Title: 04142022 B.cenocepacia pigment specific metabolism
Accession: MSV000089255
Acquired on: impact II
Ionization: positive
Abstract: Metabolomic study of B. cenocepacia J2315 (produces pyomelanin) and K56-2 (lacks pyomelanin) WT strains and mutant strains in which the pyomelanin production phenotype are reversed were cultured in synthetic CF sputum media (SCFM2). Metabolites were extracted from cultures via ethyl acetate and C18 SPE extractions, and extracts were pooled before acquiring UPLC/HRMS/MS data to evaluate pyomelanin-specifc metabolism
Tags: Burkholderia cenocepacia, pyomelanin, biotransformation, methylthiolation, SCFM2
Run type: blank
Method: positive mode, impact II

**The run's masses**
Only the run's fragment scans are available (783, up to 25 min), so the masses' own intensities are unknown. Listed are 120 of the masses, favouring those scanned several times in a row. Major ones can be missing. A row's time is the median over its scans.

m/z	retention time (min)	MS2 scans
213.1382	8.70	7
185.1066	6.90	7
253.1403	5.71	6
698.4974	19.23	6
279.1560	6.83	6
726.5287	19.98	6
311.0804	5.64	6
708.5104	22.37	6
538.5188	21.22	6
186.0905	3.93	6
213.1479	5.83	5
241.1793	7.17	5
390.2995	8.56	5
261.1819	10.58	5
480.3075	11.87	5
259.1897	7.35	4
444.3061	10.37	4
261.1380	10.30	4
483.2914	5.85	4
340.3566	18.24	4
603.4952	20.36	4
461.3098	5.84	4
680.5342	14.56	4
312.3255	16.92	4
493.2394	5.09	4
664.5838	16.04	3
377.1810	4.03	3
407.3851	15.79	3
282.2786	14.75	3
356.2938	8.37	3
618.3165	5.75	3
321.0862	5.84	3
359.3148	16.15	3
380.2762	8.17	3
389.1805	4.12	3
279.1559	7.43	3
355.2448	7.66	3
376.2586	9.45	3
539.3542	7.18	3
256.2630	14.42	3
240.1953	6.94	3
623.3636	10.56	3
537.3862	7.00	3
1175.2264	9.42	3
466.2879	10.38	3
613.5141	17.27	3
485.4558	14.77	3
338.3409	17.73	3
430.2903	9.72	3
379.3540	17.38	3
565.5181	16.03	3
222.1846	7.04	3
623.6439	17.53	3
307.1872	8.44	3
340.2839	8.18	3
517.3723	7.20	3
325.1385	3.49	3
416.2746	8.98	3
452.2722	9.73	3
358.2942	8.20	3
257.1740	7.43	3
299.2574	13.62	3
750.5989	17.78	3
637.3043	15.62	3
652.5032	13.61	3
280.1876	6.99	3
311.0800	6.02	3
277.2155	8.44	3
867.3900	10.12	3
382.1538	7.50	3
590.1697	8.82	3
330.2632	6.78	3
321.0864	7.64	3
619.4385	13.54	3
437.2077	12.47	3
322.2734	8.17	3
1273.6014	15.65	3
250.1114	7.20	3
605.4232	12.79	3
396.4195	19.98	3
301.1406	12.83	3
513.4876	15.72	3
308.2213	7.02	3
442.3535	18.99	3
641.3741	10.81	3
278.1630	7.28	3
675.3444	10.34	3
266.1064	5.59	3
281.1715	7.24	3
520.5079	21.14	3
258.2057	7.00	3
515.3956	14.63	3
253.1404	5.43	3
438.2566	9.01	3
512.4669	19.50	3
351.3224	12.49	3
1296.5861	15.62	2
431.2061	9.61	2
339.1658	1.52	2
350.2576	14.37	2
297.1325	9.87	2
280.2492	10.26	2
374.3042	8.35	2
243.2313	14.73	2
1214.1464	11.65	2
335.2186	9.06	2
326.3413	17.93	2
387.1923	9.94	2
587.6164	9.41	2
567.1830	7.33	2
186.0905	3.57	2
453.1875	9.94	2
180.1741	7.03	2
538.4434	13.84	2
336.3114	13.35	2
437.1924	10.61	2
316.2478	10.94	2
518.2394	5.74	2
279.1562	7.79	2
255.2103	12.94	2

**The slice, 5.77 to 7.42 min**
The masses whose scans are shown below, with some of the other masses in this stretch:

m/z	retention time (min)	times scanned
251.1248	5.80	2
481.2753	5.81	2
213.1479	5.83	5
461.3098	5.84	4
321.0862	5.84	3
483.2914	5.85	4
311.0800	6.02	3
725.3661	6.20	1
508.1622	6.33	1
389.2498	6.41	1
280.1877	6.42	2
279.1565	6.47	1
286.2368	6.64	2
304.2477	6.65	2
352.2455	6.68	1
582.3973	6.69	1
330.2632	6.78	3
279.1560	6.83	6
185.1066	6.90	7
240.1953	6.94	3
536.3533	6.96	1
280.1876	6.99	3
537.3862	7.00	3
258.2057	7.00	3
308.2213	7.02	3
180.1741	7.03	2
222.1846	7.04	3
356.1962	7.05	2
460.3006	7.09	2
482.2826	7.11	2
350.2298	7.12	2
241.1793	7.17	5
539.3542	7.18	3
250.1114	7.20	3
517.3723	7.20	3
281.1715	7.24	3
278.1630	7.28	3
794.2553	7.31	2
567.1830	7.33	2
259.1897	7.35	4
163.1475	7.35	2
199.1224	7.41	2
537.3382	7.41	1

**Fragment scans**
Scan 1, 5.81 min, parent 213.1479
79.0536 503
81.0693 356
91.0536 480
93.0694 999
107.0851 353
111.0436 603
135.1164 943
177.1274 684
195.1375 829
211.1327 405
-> Composition C12H21O3+; not identified further.

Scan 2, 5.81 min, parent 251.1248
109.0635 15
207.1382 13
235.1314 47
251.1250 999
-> Tentative composition C12H20NaO4+. Another ion of the same compound would help confirm this.

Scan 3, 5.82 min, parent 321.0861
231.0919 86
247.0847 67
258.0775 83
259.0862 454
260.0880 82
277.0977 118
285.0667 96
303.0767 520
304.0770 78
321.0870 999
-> Mass differences fit C2H2O3 to 247.0847. Likely formula C18H12N2O4 ([M+H]+, ion C18H13N2O4+).

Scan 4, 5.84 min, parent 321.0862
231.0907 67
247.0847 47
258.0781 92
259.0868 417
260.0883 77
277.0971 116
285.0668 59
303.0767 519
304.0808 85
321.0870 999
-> Likely formula C18H12N2O4 ([M+H]+, ion C18H13N2O4+).

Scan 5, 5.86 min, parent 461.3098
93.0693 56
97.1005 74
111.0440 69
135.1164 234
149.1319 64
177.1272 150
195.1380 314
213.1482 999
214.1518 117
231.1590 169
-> Composition C24H45O8+; not identified further.

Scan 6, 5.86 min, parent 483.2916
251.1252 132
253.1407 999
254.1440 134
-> Composition C24H44NaO8+; not identified further.

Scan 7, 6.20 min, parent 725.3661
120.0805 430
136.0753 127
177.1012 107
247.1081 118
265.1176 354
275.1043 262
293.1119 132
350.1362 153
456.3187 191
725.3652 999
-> By mass alone: 136.0753 C8H10NO+, 120.0805 C8H10N+. Commonly read as 136.0753 (tyrosine immonium), 120.0805 (phenylalanine immonium), though other structures fit.

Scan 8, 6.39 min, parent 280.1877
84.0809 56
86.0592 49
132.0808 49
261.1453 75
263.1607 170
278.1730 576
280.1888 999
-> Mass differences fit NH3 to 263.1607. Tentative composition C14H27NNaO3+.

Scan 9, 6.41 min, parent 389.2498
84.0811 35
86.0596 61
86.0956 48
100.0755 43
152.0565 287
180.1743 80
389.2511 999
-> By mass alone: 100.0755 C5H10NO+, 86.0956 C5H12N+, 86.0596 C4H8NO+, 84.0811 C5H10N+. Commonly read as 86.0956 (leucine or isoleucine immonium), though other structures fit.

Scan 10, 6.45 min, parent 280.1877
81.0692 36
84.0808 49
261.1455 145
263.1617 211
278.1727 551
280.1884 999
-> Mass differences fit NH3 to 263.1617. Tentative composition C14H27NNaO3+.

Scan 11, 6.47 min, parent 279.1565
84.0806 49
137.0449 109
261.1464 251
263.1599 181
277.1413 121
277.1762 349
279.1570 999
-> Mass differences fit H2O to 261.1464. By mass alone: 84.0806 C5H10N+.

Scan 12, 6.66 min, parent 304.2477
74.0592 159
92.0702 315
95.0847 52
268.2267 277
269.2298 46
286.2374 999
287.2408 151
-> Likely formula C16H33NO4 ([M+H]+, ion C16H34NO4+).

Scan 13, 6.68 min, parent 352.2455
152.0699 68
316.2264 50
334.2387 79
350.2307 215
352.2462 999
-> Tentative composition C18H35NNaO4+. Another ion of the same compound would help confirm this.

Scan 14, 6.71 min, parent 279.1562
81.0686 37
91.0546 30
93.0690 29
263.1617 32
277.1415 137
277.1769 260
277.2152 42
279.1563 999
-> Composition C14H24NaO4+; not identified further. A better scan would help confirm this.

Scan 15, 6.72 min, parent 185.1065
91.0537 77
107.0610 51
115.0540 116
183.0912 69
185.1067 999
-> Likely formula C12H12N2 ([M+H]+, ion C12H13N2+).

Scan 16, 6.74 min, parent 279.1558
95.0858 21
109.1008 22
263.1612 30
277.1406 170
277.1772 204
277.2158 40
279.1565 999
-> Composition C14H24NaO4+; not identified further. A better scan would help confirm this.

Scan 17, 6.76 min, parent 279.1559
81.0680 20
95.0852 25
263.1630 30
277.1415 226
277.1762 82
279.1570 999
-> Composition C14H24NaO4+; not identified further. A better scan would help confirm this.

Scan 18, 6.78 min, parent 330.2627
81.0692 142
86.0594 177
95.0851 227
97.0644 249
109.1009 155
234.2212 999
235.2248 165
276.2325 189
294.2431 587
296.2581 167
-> Composition C18H36NO4+; not identified further.

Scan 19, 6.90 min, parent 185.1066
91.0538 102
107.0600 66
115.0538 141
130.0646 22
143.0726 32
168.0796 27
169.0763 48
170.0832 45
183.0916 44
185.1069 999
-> Likely formula C12H12N2 ([M+H]+, ion C12H13N2+).
Ranked candidates for C12H12N2 [M+H]+: 2-benzyl-5-methylpyrazine, Cc1cnc(Cc2ccccc2)cn1 (0.20) | 2-benzyl-3-methylpyrazine, Cc1nccnc1Cc1ccccc1 (0.16) | 2-benzyl-6-methylpyrazine, Cc1cncc(Cc2ccccc2)n1 (0.03) | something else (0.61)

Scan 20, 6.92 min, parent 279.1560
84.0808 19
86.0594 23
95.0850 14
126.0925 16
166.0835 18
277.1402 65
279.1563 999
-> By mass alone: 95.0850 C7H11+, 86.0594 C4H8NO+, 84.0808 C5H10N+. Commonly read as 84.0808 (lysine or pipecolate immonium), though other structures fit.

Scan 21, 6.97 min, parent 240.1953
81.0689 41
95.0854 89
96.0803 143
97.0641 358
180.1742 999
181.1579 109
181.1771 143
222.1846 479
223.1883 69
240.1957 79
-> Composition C14H26NO2+; not identified further.

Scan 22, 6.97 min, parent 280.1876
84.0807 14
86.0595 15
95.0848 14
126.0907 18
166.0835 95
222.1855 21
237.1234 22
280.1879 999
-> Tentative composition C14H27NNaO3+.

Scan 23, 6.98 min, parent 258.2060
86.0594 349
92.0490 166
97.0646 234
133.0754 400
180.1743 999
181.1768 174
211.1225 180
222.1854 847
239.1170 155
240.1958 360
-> [M+H]+ of Cer 14:1;O2, C14H27NO3.

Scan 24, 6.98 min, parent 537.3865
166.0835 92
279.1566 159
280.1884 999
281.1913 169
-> Appears at about the same time as scan 23, and together they fit one molecule, C14H27NO3, as [M+H]+ there and [2M+Na]+ here. Likely the lipid Cer 14:1;O2 (C14H27NO3, [2M+Na]+). Another ion of the same compound would help confirm this.

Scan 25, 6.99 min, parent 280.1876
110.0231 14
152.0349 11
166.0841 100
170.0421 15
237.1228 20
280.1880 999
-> Comes out with scan 23, and together they fit one molecule, C14H27NO3, as [M+H]+ there and [M+Na]+ here. That would make the ion C14H27NNaO3+.
Ranked candidates for C14H27NO3 [M+Na]+: N-Lauroylglycine, CCCCCCCCCCCC(=O)NCC(=O)O (0.15) | something else (0.85)

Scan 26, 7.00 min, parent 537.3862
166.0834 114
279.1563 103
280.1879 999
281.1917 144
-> Elutes with scan 23, and together they fit one molecule, C14H27NO3, as [M+H]+ there and [2M+Na]+ here. Likely the lipid Cer 14:1;O2 (C14H27NO3, [2M+Na]+). Another ion of the same compound would help confirm this.

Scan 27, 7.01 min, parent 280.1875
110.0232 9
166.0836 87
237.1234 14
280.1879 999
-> Comes out with scan 23, and together they fit one molecule, C14H27NO3, as [M+H]+ there and [M+Na]+ here. So this ion is probably C14H27NNaO3+.

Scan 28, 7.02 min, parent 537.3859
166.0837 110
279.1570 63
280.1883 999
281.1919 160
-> Elutes with scan 23, and the two masses fit one molecule, C14H27NO3, as [M+H]+ there and [2M+Na]+ here. Likely the lipid Cer 14:1;O2 (C14H27NO3, [2M+Na]+). Another ion of the same compound would help confirm this.

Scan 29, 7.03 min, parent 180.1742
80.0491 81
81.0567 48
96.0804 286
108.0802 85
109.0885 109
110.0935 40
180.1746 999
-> Composition C12H22N+; not identified further.

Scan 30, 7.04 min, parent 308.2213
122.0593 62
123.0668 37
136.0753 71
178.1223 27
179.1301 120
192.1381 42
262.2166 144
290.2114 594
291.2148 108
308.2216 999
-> Likely formula C18H29NO3 ([M+H]+, ion C18H30NO3+).

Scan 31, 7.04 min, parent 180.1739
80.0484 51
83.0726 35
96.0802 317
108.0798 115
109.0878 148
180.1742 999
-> Likely formula C12H21N ([M+H]+, ion C12H22N+).

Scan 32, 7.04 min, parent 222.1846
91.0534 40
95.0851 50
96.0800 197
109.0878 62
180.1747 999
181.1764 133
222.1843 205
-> Appears at about the same time as scan 23, and the two masses fit one molecule, C14H27NO3, as [M+H]+ there and [M+H-2H2O]+ here. The ion is then C14H24NO+.

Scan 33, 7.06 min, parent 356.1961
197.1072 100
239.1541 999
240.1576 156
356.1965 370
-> Formula only (level 4): C20H25N3O3, [M+H]+.

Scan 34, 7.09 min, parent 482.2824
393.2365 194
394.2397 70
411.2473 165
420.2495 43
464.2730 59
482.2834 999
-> Likely formula C22H41N3O7 ([M+Na]+, ion C22H41N3NaO7+). A better scan would help confirm this.

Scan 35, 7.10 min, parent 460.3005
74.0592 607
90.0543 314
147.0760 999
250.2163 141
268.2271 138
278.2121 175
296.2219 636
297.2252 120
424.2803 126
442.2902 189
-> Elutes with scan 34, and together they fit one molecule, C22H41N3O7, as [M+Na]+ there and [M+H]+ here. That would make the ion C22H42N3O7+.
Ranked candidates for C22H41N3O7 [M+H]+: CCCCCCCCCCC(O)CC(=O)NC(C(=O)NCC(=O)NC(C)C(=O)O)C(C)O (in silico) (0.21) | something else (0.79)

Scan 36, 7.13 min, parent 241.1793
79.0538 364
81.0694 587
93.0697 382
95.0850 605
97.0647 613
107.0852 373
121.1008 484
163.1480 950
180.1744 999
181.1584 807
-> Mass differences fit C2H4O2 to 181.1584. Composition C14H25O3+; not identified further.

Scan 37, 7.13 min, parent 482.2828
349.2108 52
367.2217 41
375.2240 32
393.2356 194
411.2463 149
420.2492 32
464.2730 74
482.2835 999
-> Likely formula C22H41N3O7 ([M+Na]+, ion C22H41N3NaO7+).

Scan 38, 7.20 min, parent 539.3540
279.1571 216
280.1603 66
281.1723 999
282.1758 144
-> Composition C28H52NaO8+; not identified further.

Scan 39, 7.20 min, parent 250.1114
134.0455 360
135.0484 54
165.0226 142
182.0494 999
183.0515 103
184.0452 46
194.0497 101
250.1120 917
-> Likely formula C11H15N5S ([M+H]+, ion C11H16N5S+).
Ranked candidates for C11H15N5S [M+H]+: N-(3-methylbut-2-enyl)-2-methylsulfanyl-7H-purin-6-amine, CSc1nc(NCC=C(C)C)c2[nH]cnc2n1 (0.34) | something else (0.66)

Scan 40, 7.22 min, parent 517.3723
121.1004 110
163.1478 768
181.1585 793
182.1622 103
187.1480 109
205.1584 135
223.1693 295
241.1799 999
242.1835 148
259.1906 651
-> Composition C28H53O8+; not identified further.

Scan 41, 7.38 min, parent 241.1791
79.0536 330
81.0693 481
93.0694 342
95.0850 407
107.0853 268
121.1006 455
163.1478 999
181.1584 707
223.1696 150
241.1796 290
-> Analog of FA 12:1;O; mass difference +26.0157, +C2H2. Likely C14H24O3, observed as [M+H]+. Treat the relationship as a lead only.

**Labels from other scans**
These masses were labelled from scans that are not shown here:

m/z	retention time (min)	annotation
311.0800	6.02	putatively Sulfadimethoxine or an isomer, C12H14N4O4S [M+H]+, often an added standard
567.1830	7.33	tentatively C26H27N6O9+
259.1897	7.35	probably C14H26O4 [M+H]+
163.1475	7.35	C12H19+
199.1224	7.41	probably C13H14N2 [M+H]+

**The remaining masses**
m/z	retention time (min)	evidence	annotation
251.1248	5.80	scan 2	tentatively C12H20NaO4+
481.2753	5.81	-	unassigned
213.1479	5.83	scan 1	C12H21O3+
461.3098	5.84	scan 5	C24H45O8+
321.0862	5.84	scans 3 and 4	probably C18H12N2O4 [M+H]+
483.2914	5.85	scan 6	C24H44NaO8+
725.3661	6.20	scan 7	unassigned
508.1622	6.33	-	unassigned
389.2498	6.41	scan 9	unassigned
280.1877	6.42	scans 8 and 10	tentatively C14H27NNaO3+
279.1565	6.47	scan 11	unassigned
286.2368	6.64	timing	probably [M+H-H2O]+ of the molecule that gives 304.2477 (C16H33NO4)
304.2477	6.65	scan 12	probably C16H33NO4 [M+H]+
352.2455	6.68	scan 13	tentatively C18H35NNaO4+
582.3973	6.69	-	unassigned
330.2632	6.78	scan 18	C18H36NO4+
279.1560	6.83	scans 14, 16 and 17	probably C14H24NaO4+
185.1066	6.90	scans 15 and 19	probably C12H12N2 [M+H]+
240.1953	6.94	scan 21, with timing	probably [M+H-H2O]+ of the molecule that gives 258.2057 (Cer 14:1;O2)
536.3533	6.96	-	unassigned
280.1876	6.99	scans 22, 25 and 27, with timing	probably [M+Na]+ of the molecule that gives 258.2057 (Cer 14:1;O2)
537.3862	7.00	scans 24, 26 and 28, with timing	probably [2M+Na]+ of the molecule that gives 258.2057 (Cer 14:1;O2)
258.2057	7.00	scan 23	Cer 14:1;O2, C14H27NO3 [M+H]+
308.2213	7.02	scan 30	probably C18H29NO3 [M+H]+
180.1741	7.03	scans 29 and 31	probably C12H21N [M+H]+
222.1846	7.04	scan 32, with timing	probably [M+H-2H2O]+ of the molecule that gives 258.2057 (Cer 14:1;O2)
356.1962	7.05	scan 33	probably C20H25N3O3 [M+H]+
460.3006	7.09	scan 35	probably C22H41N3O7 [M+H]+
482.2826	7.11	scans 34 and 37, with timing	probably [M+Na]+ of the molecule that gives 460.3006 (C22H41N3O7)
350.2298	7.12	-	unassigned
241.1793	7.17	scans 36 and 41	probably C14H24O3 [M+H]+
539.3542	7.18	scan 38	C28H52NaO8+
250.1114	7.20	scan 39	probably C11H15N5S [M+H]+
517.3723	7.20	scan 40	C28H53O8+
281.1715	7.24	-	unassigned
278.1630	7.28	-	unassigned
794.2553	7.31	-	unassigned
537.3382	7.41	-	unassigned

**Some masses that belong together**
- At 6.65 min, 2 masses probably come from one molecule, C16H33NO4: 304.2477 [M+H]+ and 286.2368 [M+H-H2O]+.
- At 7.00 min, 5 masses probably come from one molecule, Cer 14:1;O2 (C14H27NO3): 258.2057 [M+H]+, 280.1876 [M+Na]+, 240.1953 [M+H-H2O]+, 222.1846 [M+H-2H2O]+ and 537.3862 [2M+Na]+.
- At 7.09 min, 2 masses probably come from one molecule, C22H41N3O7: 460.3006 [M+H]+ and 482.2826 [M+Na]+.